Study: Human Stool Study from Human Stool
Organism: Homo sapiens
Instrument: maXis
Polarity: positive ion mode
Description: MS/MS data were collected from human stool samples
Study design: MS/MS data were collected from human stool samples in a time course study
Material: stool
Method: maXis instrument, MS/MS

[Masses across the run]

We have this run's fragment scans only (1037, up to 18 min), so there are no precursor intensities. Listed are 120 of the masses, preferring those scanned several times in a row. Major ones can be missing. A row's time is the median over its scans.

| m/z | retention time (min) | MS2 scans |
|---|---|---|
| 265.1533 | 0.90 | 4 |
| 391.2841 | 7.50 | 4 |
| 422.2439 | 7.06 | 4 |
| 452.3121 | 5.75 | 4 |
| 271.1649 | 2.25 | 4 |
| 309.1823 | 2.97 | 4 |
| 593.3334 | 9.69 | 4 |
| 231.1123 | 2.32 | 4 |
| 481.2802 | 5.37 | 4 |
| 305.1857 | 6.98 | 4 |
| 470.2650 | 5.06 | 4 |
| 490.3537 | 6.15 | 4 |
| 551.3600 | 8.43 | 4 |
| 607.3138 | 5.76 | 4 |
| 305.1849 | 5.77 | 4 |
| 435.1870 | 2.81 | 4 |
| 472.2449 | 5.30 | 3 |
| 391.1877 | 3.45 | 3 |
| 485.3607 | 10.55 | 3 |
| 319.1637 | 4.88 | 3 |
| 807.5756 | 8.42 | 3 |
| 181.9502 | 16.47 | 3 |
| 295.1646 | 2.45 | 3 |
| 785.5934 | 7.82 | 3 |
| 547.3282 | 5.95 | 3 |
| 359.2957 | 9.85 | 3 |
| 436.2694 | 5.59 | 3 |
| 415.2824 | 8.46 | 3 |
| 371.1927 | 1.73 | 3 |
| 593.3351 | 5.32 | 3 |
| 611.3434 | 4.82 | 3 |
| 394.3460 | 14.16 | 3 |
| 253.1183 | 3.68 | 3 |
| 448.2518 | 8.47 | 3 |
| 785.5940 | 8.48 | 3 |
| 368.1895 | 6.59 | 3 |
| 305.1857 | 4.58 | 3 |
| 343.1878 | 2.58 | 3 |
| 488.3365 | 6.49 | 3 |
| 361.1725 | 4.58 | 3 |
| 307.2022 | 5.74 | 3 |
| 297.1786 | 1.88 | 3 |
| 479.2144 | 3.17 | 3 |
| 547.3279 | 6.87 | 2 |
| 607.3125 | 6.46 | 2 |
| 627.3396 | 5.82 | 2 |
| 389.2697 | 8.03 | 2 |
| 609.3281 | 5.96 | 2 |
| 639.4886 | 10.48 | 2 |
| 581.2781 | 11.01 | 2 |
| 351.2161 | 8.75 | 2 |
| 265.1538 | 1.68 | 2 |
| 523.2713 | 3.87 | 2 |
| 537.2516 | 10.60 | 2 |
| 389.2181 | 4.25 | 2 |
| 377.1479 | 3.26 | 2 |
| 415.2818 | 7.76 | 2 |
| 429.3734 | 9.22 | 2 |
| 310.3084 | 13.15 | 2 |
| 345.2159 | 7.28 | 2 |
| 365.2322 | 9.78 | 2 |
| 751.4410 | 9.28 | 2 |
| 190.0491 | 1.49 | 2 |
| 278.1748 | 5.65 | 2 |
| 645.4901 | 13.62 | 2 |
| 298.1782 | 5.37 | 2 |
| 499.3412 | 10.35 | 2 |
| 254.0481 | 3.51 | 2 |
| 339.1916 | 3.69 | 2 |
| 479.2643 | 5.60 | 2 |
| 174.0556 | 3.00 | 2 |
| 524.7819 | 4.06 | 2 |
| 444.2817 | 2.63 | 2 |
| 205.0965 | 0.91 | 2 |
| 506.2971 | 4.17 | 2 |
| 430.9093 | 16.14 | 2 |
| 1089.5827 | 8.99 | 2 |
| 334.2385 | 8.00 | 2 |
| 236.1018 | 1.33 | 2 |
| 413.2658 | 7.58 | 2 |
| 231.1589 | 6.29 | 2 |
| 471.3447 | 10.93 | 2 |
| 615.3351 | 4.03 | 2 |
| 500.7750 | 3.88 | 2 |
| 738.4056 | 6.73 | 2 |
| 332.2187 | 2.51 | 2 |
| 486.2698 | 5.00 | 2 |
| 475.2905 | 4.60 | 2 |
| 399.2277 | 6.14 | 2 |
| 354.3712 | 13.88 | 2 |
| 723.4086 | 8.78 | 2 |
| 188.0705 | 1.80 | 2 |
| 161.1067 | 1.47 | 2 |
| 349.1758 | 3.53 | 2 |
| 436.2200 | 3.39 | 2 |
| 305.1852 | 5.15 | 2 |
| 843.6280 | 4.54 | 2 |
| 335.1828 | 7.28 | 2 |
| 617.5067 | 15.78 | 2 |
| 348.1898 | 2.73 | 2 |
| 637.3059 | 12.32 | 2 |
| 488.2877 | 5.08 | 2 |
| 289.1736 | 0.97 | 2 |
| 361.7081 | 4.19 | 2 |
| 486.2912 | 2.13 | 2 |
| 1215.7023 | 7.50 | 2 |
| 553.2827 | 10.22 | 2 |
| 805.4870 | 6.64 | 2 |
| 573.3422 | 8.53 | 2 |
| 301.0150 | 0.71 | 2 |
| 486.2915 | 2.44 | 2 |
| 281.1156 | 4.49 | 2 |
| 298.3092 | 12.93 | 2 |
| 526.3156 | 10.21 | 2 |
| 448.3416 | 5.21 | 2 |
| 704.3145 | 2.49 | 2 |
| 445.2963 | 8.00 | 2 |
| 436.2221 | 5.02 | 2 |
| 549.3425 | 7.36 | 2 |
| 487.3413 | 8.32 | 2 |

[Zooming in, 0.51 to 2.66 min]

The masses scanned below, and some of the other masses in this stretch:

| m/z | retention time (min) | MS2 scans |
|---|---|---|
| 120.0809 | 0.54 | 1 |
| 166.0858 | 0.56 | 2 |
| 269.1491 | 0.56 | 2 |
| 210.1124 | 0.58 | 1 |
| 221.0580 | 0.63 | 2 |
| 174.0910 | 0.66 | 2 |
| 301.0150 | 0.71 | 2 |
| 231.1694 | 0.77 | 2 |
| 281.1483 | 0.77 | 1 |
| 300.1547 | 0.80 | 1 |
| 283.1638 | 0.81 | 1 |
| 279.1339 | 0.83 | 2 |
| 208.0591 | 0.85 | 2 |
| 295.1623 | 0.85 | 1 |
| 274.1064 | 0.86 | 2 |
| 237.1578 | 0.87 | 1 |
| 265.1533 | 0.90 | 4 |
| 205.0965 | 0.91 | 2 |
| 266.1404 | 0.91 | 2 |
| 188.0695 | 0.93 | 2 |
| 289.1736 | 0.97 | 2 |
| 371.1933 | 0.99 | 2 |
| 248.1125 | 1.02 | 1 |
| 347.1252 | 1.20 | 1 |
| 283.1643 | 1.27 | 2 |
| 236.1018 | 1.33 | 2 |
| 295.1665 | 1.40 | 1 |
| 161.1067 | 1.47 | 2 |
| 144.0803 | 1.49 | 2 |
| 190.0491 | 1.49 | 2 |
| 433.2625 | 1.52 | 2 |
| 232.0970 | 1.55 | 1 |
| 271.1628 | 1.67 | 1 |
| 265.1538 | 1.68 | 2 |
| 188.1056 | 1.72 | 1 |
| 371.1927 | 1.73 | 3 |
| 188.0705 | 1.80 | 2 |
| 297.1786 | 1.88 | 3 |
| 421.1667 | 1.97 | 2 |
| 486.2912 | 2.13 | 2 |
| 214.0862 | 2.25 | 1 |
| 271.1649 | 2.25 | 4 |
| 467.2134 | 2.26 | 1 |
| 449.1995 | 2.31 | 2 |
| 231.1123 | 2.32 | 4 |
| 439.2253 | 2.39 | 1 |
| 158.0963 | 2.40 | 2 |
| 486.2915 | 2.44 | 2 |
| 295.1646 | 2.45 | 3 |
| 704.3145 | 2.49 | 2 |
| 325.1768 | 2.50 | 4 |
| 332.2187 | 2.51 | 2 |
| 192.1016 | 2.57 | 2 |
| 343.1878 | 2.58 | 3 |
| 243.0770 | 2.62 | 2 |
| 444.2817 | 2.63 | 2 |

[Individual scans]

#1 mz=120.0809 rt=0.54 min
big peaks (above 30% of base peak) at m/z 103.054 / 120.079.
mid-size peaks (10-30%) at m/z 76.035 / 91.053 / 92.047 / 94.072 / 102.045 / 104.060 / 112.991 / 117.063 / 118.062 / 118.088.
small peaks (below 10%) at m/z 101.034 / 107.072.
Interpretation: The ion is C8H10N+. Possibly formed in the source.
Fragment ions: 120.079 C8H10N+ precursor | 103.054 C8H7+ | 91.053 C7H7+

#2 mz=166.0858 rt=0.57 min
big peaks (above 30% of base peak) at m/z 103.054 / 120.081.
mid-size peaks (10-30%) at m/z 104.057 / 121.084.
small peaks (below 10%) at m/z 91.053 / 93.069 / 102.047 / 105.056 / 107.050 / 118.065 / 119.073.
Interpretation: Putatively Phenylalanine (C9H11NO2, [M+H]+): C(N)(Cc1ccccc1)C(=O)O. (Organic acids and derivatives > Carboxylic acids and derivatives).
Fragment ions: 120.081 C8H10N+ phenylalanine immonium | 118.065 C8H8N+ | 107.050 C7H7O+ | 103.054 C8H7+ | 93.069 C7H9+ | 91.053 C7H7+ benzyl/tropylium

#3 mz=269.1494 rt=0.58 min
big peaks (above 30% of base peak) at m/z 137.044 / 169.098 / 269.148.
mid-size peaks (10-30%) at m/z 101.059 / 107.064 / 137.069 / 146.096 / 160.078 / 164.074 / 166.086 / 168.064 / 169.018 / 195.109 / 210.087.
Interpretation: The ion is C13H21N2O4+. Another ion of the same compound would help confirm this.
Fragment ions: 269.148 C13H21N2O4+ precursor | 169.098 C8H13N2O2+ | 168.064 C8H10NO3+ | 166.086 C9H12NO2+ | 146.096 C10H12N+ | 137.069 C7H9N2O+ | 101.059 C5H9O2+

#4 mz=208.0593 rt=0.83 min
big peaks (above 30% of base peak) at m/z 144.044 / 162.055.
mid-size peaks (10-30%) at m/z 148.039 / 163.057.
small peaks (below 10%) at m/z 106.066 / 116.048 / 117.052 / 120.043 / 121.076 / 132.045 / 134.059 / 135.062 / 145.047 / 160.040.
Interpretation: Ion C10H10NO4+, likely [M+H]+ of C10H9NO4; structure open. Class: Indoles and derivatives.
Candidates for C10H9NO4 [M+H]+, with the chance of each: 0.14 2-(7-hydroxy-2-oxo-1,3-dihydroindol-3-yl)acetic acid, O=C(O)CC1C(=O)Nc2c(O)cccc21 | 0.05 2-(6-hydroxy-2-oxo-1,3-dihydroindol-3-yl)acetic acid, O=C(O)CC1C(=O)Nc2cc(O)ccc21 | 0.03 2-(5-hydroxy-2-oxo-1,3-dihydroindol-3-yl)acetic acid, O=C(O)CC1C(=O)Nc2ccc(O)cc21 (in silico) | 0.78 other
Fragment ions: 162.055 C9H8NO2+ | 148.039 C8H6NO2+ | 144.044 C9H6NO+ | 134.059 C8H8NO+ | 116.048 C8H6N+

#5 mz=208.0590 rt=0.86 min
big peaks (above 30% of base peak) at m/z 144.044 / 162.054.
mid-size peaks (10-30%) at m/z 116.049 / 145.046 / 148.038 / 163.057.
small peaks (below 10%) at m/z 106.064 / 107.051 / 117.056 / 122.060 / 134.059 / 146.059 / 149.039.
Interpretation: Ion C10H10NO4+, likely [M+H]+ of C10H9NO4; structure open. Class: Indoles and derivatives.
Candidates for C10H9NO4 [M+H]+, with the chance of each: 0.14 2-(7-hydroxy-2-oxo-1,3-dihydroindol-3-yl)acetic acid, O=C(O)CC1C(=O)Nc2c(O)cccc21 | 0.05 2-(6-hydroxy-2-oxo-1,3-dihydroindol-3-yl)acetic acid, O=C(O)CC1C(=O)Nc2cc(O)ccc21 | 0.03 2-(5-hydroxy-2-oxo-1,3-dihydroindol-3-yl)acetic acid, O=C(O)CC1C(=O)Nc2ccc(O)cc21 (in silico) | 0.78 other
Fragment ions: 162.054 C9H8NO2+ | 148.038 C8H6NO2+ | 144.044 C9H6NO+ | 134.059 C8H8NO+ | 116.049 C8H6N+

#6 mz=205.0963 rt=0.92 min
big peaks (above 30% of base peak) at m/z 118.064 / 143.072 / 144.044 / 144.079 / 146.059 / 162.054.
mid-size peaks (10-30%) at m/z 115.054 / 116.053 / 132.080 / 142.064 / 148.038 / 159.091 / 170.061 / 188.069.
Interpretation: The ion is C11H13N2O2+.
Fragment ions: 188.069 C11H10NO2+ | 170.061 C11H8NO+ | 162.054 C9H8NO2+ | 159.091 C10H11N2+ | 148.038 C8H6NO2+ | 146.059 C9H8NO+ | 144.079 C10H10N+ | 144.044 C9H6NO+ | 142.064 C10H8N+ | 132.080 C9H10N+ | 118.064 C8H8N+ | 115.054 C9H7+

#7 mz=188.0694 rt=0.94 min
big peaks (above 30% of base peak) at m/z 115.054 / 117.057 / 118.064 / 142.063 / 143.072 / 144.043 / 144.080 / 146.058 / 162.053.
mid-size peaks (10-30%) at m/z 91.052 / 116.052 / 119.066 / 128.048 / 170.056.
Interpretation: The ion is C11H10NO2+.
Fragment ions: 162.053 C9H8NO2+ | 144.080 C10H10N+ | 144.043 C9H6NO+ | 128.048 C9H6N+ | 118.064 C8H8N+ | 115.054 C9H7+

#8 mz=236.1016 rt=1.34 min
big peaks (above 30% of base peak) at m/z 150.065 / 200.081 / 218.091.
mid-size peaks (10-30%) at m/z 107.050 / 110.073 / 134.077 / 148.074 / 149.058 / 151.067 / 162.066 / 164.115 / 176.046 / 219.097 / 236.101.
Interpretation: Ion C11H14N3O3+, likely [M+H]+ of C11H13N3O3; structure open. Class: Carboxylic acids and derivatives.
Candidates for C11H13N3O3 [M+H]+, with the chance of each: 0.18 O=C(O)CCCNc1nc2ccc(O)cc2[nH]1 (in silico) | 0.82 other
Fragment ions: 236.101 C11H14N3O3+ precursor | 218.091 C11H12N3O2+ | 200.081 C11H10N3O+ | 176.046 C8H6N3O2+ | 162.066 C8H8N3O+ | 150.065 C7H8N3O+ | 148.074 C9H10NO+ | 107.050 C7H7O+

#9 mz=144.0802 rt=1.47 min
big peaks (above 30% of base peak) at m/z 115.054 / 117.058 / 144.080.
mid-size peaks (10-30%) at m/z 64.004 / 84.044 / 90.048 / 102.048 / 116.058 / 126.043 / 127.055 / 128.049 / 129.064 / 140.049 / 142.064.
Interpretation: The ion is C10H10N+. Class: Indoles and derivatives.
Fragment ions: 144.080 C10H10N+ precursor | 128.049 C9H6N+ | 127.055 C10H7+ | 115.054 C9H7+

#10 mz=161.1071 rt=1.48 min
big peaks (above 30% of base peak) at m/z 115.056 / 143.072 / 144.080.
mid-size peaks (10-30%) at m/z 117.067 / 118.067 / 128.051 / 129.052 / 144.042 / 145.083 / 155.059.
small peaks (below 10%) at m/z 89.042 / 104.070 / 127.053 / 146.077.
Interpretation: Likely Tryptamine, NCCc1c[nH]c2ccccc12 (C10H12N2, [M+H]+). Class: Indoles and derivatives.
Candidates for C10H12N2 [M+H]+, with the chance of each: 0.80 Tryptamine, NCCc1c[nH]c2ccccc12 | 0.20 other
Fragment ions: 144.080 C10H10N+ | 118.067 C8H8N+ | 115.056 C9H7+

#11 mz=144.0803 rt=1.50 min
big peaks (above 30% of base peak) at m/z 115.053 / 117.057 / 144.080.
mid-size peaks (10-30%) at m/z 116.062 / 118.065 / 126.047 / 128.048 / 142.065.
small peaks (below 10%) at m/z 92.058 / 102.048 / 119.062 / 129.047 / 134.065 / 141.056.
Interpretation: Appears at about the same time as scan 10, and together they fit one molecule, C10H12N2, as [M+H]+ there and [M+H-NH3]+ here. The ion is then C10H10N+.
Fragment ions: 144.080 C10H10N+ precursor | 128.048 C9H6N+ | 118.065 C8H8N+ | 115.053 C9H7+

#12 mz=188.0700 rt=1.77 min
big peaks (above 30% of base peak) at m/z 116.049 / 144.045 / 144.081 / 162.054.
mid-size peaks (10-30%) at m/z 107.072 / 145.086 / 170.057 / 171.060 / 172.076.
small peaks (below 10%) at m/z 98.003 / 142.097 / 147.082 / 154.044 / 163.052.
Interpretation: The ion is C11H10NO2+.
Fragment ions: 162.054 C9H8NO2+ | 144.081 C10H10N+ | 144.045 C9H6NO+ | 116.049 C8H6N+

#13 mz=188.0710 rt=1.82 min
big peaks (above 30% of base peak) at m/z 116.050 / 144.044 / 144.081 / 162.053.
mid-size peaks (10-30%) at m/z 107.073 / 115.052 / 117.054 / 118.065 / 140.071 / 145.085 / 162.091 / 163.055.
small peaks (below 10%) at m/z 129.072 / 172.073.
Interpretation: The ion is C11H10NO2+.
Fragment ions: 162.053 C9H8NO2+ | 144.081 C10H10N+ | 144.044 C9H6NO+ | 118.065 C8H8N+ | 116.050 C8H6N+ | 115.052 C9H7+

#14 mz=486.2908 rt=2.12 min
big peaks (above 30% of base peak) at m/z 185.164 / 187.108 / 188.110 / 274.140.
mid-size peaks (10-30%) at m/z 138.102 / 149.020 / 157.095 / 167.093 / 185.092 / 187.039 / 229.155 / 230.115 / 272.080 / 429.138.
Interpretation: Ion C22H40N5O7+, likely [M+H]+ of C22H39N5O7; structure open. This scan alone may not settle the call.
Candidates for C22H39N5O7 [M+H]+, with the chance of each: 0.25 CC(C)CC(NC(=O)C(N)C(C)C)C(=O)NC(CO)C(=O)N1CCCC1C(=O)NC(C)C(=O)O | 0.04 CCC(C)C(NC(=O)C(N)C(C)C)C(=O)NC(CO)C(=O)N1CCCC1C(=O)NC(C)C(=O)O (in silico) | 0.71 other
Fragment ions: 274.140 C11H20N3O5+ | 229.155 C11H21N2O3+ | 187.108 C8H15N2O3+ | 187.039 C11H7O3+ | 185.164 C10H21N2O+ | 185.092 C8H13N2O3+ | 149.020 C3H5N2O5+ | 138.102 C7H12N3+

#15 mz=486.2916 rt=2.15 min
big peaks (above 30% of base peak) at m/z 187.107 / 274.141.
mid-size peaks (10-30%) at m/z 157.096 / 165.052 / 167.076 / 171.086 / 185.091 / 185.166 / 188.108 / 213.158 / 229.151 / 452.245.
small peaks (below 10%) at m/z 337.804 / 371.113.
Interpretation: Best ion formula, uncertain: C22H40N5O7+. This scan alone may not settle the call.
Candidates for C22H39N5O7 [M+H]+, with the chance of each: 0.22 CC(C)CC(NC(=O)C(N)C(C)C)C(=O)NC(CO)C(=O)N1CCCC1C(=O)NC(C)C(=O)O | 0.03 CCC(C)C(NC(=O)C(N)C(C)C)C(=O)NC(CO)C(=O)N1CCCC1C(=O)NC(C)C(=O)O (in silico) | 0.75 other
Fragment ions: 452.245 C21H34N5O6+ | 274.141 C11H20N3O5+ | 187.107 C8H15N2O3+ | 185.166 C10H21N2O+ | 185.091 C8H13N2O3+ | 171.086 C6H11N4O2+ | 157.096 C7H13N2O2+

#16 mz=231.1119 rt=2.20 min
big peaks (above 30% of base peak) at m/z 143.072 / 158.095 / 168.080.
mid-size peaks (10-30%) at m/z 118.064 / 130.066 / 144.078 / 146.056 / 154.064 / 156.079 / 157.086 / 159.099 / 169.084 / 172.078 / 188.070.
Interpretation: Formula C13H14N2O2, ion [M+H]+. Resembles Tetrahydroharman-3-carboxylic acid (CC1NC(C(=O)O)Cc2c1[nH]c1ccccc21) but not peak for peak; possibly an isomer. Belongs to Alkaloids and derivatives / Harmala alkaloids.
Fragment ions: 188.070 C11H10NO2+ | 168.080 C12H10N+ | 158.095 C11H12N+ | 156.079 C11H10N+ | 154.064 C11H8N+ | 130.066 C9H8N+ | 118.064 C8H8N+

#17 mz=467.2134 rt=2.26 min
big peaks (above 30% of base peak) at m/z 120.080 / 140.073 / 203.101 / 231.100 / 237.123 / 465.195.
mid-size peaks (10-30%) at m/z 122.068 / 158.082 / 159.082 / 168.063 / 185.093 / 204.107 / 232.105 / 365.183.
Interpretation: Ion C21H31N4O8+, likely [M+H]+ of C21H30N4O8; structure open. This scan alone may not settle the call.
Candidates for C21H30N4O8 [M+H]+, with the chance of each: 0.11 CC(NC(=O)C(Cc1ccccc1)NC(=O)C(CCC(=O)O)NC(=O)C(N)C(C)O)C(=O)O (in silico) | 0.89 other
Fragment ions: 365.183 C17H25N4O5+ | 237.123 C12H17N2O3+ | 231.100 C14H15O3+ | 203.101 C8H15N2O4+ | 185.093 C8H13N2O3+ | 159.082 C11H11O+ | 158.082 C7H12NO3+ | 120.080 C8H10N+

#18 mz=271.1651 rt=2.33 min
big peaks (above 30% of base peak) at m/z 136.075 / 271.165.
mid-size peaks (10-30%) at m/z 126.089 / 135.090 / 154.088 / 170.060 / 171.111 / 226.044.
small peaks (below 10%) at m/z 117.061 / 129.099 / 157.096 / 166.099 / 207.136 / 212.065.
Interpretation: Candidate ion formulas, none certain: C13H23N2O4+, score 0.68. The first would be C13H22N2O4 as [M+H]+. If C13H23N2O4+: fragment formulas: 171.111 C8H15N2O2+, 157.096 C7H13N2O2+, 154.088 C8H12NO2+, 136.075 C8H10NO+.

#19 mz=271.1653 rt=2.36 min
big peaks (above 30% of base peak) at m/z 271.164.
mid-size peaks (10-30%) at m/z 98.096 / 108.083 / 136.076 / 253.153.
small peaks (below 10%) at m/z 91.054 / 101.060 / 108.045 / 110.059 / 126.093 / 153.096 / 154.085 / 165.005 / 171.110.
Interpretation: Mass differences fit H2O to 253.153. Candidate ion formulas, none certain: C13H23N2O4+, score 0.81. The first would be C13H22N2O4 as [M+H]+. If C13H23N2O4+: fragment formulas: 253.153 C13H21N2O3+, 154.085 C8H12NO2+, 136.076 C8H10NO+, 126.093 C7H12NO+, 110.059 C6H8NO+, 108.045 C6H6NO+, 101.060 C5H9O2+, 98.096 C6H12N+, 91.054 C7H7+.

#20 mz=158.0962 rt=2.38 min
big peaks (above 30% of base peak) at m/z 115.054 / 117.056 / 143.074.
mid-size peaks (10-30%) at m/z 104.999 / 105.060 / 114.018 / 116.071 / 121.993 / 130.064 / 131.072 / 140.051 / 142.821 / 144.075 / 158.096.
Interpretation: The ion is C11H12N+. Possibly formed in the source.

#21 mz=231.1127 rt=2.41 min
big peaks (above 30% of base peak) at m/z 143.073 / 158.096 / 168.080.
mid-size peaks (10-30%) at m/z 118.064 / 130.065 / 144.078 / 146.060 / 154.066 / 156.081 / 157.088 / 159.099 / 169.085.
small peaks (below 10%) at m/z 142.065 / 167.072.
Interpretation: Neutral formula C13H14N2O2 ([M+H]+); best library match Tetrahydroharman-3-carboxylic acid, SMILES CC1NC(C(=O)O)Cc2c1[nH]c1ccccc21. A positional isomer or stereoisomer could give the same spectrum. Compound class: Alkaloids and derivatives / Harmala alkaloids.
Fragment ions: 168.080 C12H10N+ | 158.096 C11H12N+ | 156.081 C11H10N+ | 154.066 C11H8N+ | 146.060 C9H8NO+ | 142.065 C10H8N+ | 130.065 C9H8N+ indolylmethyl (quinolinium) | 118.064 C8H8N+

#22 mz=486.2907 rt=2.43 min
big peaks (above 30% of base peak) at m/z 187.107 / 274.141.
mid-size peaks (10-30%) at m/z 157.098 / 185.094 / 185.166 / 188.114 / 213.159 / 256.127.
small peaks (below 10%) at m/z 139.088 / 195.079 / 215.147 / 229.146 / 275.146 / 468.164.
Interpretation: Ion C22H40N5O7+, likely [M+H]+ of C22H39N5O7; structure open. Class: Polypeptides.
Fragment ions: 274.141 C11H20N3O5+ | 229.146 C13H17N4+ | 213.159 C11H21N2O2+ | 195.079 C14H11O+ | 188.114 C6H14N5O2+ | 187.107 C8H15N2O3+ | 185.166 C10H21N2O+ | 157.098 C7H13N2O2+ | 139.088 C7H11N2O+

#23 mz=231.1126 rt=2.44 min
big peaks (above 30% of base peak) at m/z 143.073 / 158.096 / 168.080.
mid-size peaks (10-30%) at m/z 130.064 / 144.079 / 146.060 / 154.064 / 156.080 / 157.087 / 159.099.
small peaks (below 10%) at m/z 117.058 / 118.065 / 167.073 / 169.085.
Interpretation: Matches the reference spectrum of Tetrahydroharman-3-carboxylic acid. Formula C13H14N2O2, ion [M+H]+, structure CC1NC(C(=O)O)Cc2c1[nH]c1ccccc21. Compound class: Harmala alkaloids.
Fragment ions: 168.080 C12H10N+ | 158.096 C11H12N+ | 156.080 C11H10N+ | 154.064 C11H8N+ | 146.060 C9H8NO+ | 130.064 C9H8N+ indolylmethyl (quinolinium) | 118.065 C8H8N+

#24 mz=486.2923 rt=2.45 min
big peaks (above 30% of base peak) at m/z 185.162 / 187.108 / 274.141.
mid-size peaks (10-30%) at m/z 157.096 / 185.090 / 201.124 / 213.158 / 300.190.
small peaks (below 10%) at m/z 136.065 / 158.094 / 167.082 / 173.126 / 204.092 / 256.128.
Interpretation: Ion C22H40N5O7+, likely [M+H]+ of C22H39N5O7; structure open. Class: Polypeptides.
Fragment ions: 274.141 C11H20N3O5+ | 213.158 C11H21N2O2+ | 201.124 C9H17N2O3+ | 187.108 C8H15N2O3+ | 167.082 C8H11N2O2+ | 157.096 C7H13N2O2+

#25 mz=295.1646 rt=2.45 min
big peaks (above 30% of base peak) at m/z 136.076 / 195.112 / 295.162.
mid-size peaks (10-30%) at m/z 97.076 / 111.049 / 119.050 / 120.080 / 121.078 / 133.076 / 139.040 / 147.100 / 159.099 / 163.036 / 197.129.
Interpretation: Best ion formula, uncertain: C15H23N2O4+.
Fragment ions: 295.162 C15H23N2O4+ precursor | 197.129 C10H17N2O2+ | 195.112 C10H15N2O2+ | 147.100 C7H15O3+ | 139.040 C7H7O3+ | 136.076 C8H10NO+ | 133.076 C8H9N2+ | 120.080 C8H10N+ | 119.050 C8H7O+ | 97.076 C5H9N2+

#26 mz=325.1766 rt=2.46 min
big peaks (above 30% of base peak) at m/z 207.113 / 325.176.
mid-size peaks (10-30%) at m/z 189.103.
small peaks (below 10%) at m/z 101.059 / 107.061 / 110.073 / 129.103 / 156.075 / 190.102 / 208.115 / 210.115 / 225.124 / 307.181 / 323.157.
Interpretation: Best ion formula, uncertain: C16H25N2O5+.
Fragment ions: 325.176 C16H25N2O5+ precursor | 225.124 C11H17N2O3+ | 207.113 C11H15N2O2+ | 189.103 C11H13N2O+ | 129.103 C6H13N2O+ | 107.061 C6H7N2+ | 101.059 C5H9O2+

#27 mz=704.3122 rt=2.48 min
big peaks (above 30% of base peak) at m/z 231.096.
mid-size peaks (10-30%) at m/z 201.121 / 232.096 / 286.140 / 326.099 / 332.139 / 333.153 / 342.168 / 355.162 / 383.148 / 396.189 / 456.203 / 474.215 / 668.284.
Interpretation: Mass differences fit 2 H2O to 668.284.

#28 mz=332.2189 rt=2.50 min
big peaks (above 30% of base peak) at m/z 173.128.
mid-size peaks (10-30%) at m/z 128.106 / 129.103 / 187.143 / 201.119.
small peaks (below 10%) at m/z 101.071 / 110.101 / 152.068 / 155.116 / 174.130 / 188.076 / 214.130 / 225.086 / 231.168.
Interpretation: Ion C15H30N3O5+, likely [M+H]+ of C15H29N3O5; structure open. Class: Carboxylic acids and derivatives. This scan alone may not settle the call.
Fragment ions: 231.168 C11H23N2O3+ | 187.143 C9H19N2O2+ | 173.128 C8H17N2O2+ | 129.103 C6H13N2O+ | 128.106 C7H14NO+ | 101.071 C4H9N2O+

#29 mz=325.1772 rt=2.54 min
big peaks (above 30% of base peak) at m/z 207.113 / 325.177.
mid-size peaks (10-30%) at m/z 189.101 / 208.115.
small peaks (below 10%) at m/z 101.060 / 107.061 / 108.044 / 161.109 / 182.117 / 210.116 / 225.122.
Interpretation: Best ion formula, uncertain: C16H25N2O5+. This scan alone may not settle the call.
Fragment ions: 325.177 C16H25N2O5+ precursor | 225.122 C11H17N2O3+ | 207.113 C11H15N2O2+ | 189.101 C11H13N2O+ | 107.061 C6H7N2+ | 101.060 C5H9O2+

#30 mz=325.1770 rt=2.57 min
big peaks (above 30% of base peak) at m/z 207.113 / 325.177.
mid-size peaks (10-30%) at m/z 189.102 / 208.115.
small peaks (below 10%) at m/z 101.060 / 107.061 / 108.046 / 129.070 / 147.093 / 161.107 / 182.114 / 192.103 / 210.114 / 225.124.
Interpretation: Best ion formula, uncertain: C16H25N2O5+. This scan alone may not settle the call.
Fragment ions: 325.177 C16H25N2O5+ precursor | 225.124 C11H17N2O3+ | 210.114 C11H16NO3+ | 207.113 C11H15N2O2+ | 189.102 C11H13N2O+ | 107.061 C6H7N2+ | 101.060 C5H9O2+

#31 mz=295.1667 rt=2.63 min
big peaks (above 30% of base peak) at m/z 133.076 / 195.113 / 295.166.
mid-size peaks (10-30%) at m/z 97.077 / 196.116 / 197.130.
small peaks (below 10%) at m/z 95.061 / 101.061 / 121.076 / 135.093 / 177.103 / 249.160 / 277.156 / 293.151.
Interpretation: Best ion formula, uncertain: C15H23N2O4+.
Fragment ions: 295.166 C15H23N2O4+ precursor | 277.156 C15H21N2O3+ | 197.130 C10H17N2O2+ | 195.113 C10H15N2O2+ | 177.103 C10H13N2O+ | 133.076 C8H9N2+ | 121.076 C7H9N2+ | 101.061 C5H9O2+ | 97.077 C5H9N2+

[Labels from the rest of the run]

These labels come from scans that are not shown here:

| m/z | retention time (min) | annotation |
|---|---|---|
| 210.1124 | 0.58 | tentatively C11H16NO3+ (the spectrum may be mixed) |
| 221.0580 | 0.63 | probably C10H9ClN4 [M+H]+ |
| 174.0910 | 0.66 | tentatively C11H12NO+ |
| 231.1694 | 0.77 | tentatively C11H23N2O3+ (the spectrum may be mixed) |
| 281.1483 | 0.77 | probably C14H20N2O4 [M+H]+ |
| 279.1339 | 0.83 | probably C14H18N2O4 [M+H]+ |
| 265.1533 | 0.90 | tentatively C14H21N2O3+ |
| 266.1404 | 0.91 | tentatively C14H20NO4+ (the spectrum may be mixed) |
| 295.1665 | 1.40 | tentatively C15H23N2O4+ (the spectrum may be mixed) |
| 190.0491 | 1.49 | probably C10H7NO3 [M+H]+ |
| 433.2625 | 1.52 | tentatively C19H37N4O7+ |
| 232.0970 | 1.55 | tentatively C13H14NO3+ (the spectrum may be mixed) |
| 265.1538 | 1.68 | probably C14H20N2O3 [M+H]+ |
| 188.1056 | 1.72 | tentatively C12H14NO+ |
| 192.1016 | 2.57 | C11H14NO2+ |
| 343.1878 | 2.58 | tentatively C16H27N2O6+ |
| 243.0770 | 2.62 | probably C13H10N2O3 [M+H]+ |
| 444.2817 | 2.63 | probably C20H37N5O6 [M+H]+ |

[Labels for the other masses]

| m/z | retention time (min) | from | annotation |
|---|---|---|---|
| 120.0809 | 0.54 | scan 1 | C8H10N+ |
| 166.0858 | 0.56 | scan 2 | putatively Phenylalanine, C9H11NO2 [M+H]+ |
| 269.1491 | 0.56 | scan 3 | probably C13H21N2O4+ |
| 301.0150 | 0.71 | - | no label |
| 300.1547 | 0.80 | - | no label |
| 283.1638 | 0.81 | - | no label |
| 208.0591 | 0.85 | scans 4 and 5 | probably C10H9NO4 [M+H]+ |
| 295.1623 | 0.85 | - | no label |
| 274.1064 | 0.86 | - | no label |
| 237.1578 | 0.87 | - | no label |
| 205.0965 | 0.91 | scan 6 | C11H13N2O2+ |
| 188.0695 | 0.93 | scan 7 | C11H10NO2+ |
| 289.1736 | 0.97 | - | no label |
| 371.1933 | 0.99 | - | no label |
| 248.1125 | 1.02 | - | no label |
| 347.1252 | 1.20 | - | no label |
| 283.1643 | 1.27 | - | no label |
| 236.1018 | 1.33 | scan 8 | probably C11H13N3O3 [M+H]+ |
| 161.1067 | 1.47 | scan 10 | likely Tryptamine, C10H12N2 [M+H]+ |
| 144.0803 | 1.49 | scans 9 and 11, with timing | probably [M+H-NH3]+ of the molecule that gives 161.1067 (likely Tryptamine) |
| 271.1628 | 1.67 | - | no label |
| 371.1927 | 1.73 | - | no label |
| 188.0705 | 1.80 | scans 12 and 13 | C11H10NO2+ |
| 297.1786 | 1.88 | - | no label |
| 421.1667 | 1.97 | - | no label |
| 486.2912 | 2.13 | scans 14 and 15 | probably C22H39N5O7 [M+H]+ |
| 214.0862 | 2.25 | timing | probably [M+H-NH3]+ of the molecule that gives 231.1123 (putatively Tetrahydroharman-3-carboxylic acid) |
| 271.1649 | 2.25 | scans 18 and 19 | no label |
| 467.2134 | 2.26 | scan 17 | probably C21H30N4O8 [M+H]+ |
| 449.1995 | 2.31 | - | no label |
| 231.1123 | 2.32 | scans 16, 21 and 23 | putatively Tetrahydroharman-3-carboxylic acid, C13H14N2O2 [M+H]+ |
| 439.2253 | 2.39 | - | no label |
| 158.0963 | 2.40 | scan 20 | probably C11H12N+ |
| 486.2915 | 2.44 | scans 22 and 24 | probably C22H39N5O7 [M+H]+ |
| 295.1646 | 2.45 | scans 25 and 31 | tentatively C15H23N2O4+ |
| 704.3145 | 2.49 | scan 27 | no label |
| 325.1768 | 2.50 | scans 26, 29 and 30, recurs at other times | tentatively C16H25N2O5+ (perhaps background, or a peak's tail) |
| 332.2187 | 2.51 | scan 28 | probably C15H29N3O5 [M+H]+ |

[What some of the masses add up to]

- At 1.47 min, 2 masses probably come from one molecule, likely Tryptamine (C10H12N2): 161.1067 [M+H]+ and 144.0803 [M+H-NH3]+.
- At 2.32 min, 2 masses probably come from one molecule, putatively Tetrahydroharman-3-carboxylic acid (C13H14N2O2): 231.1123 [M+H]+ and 214.0862 [M+H-NH3]+.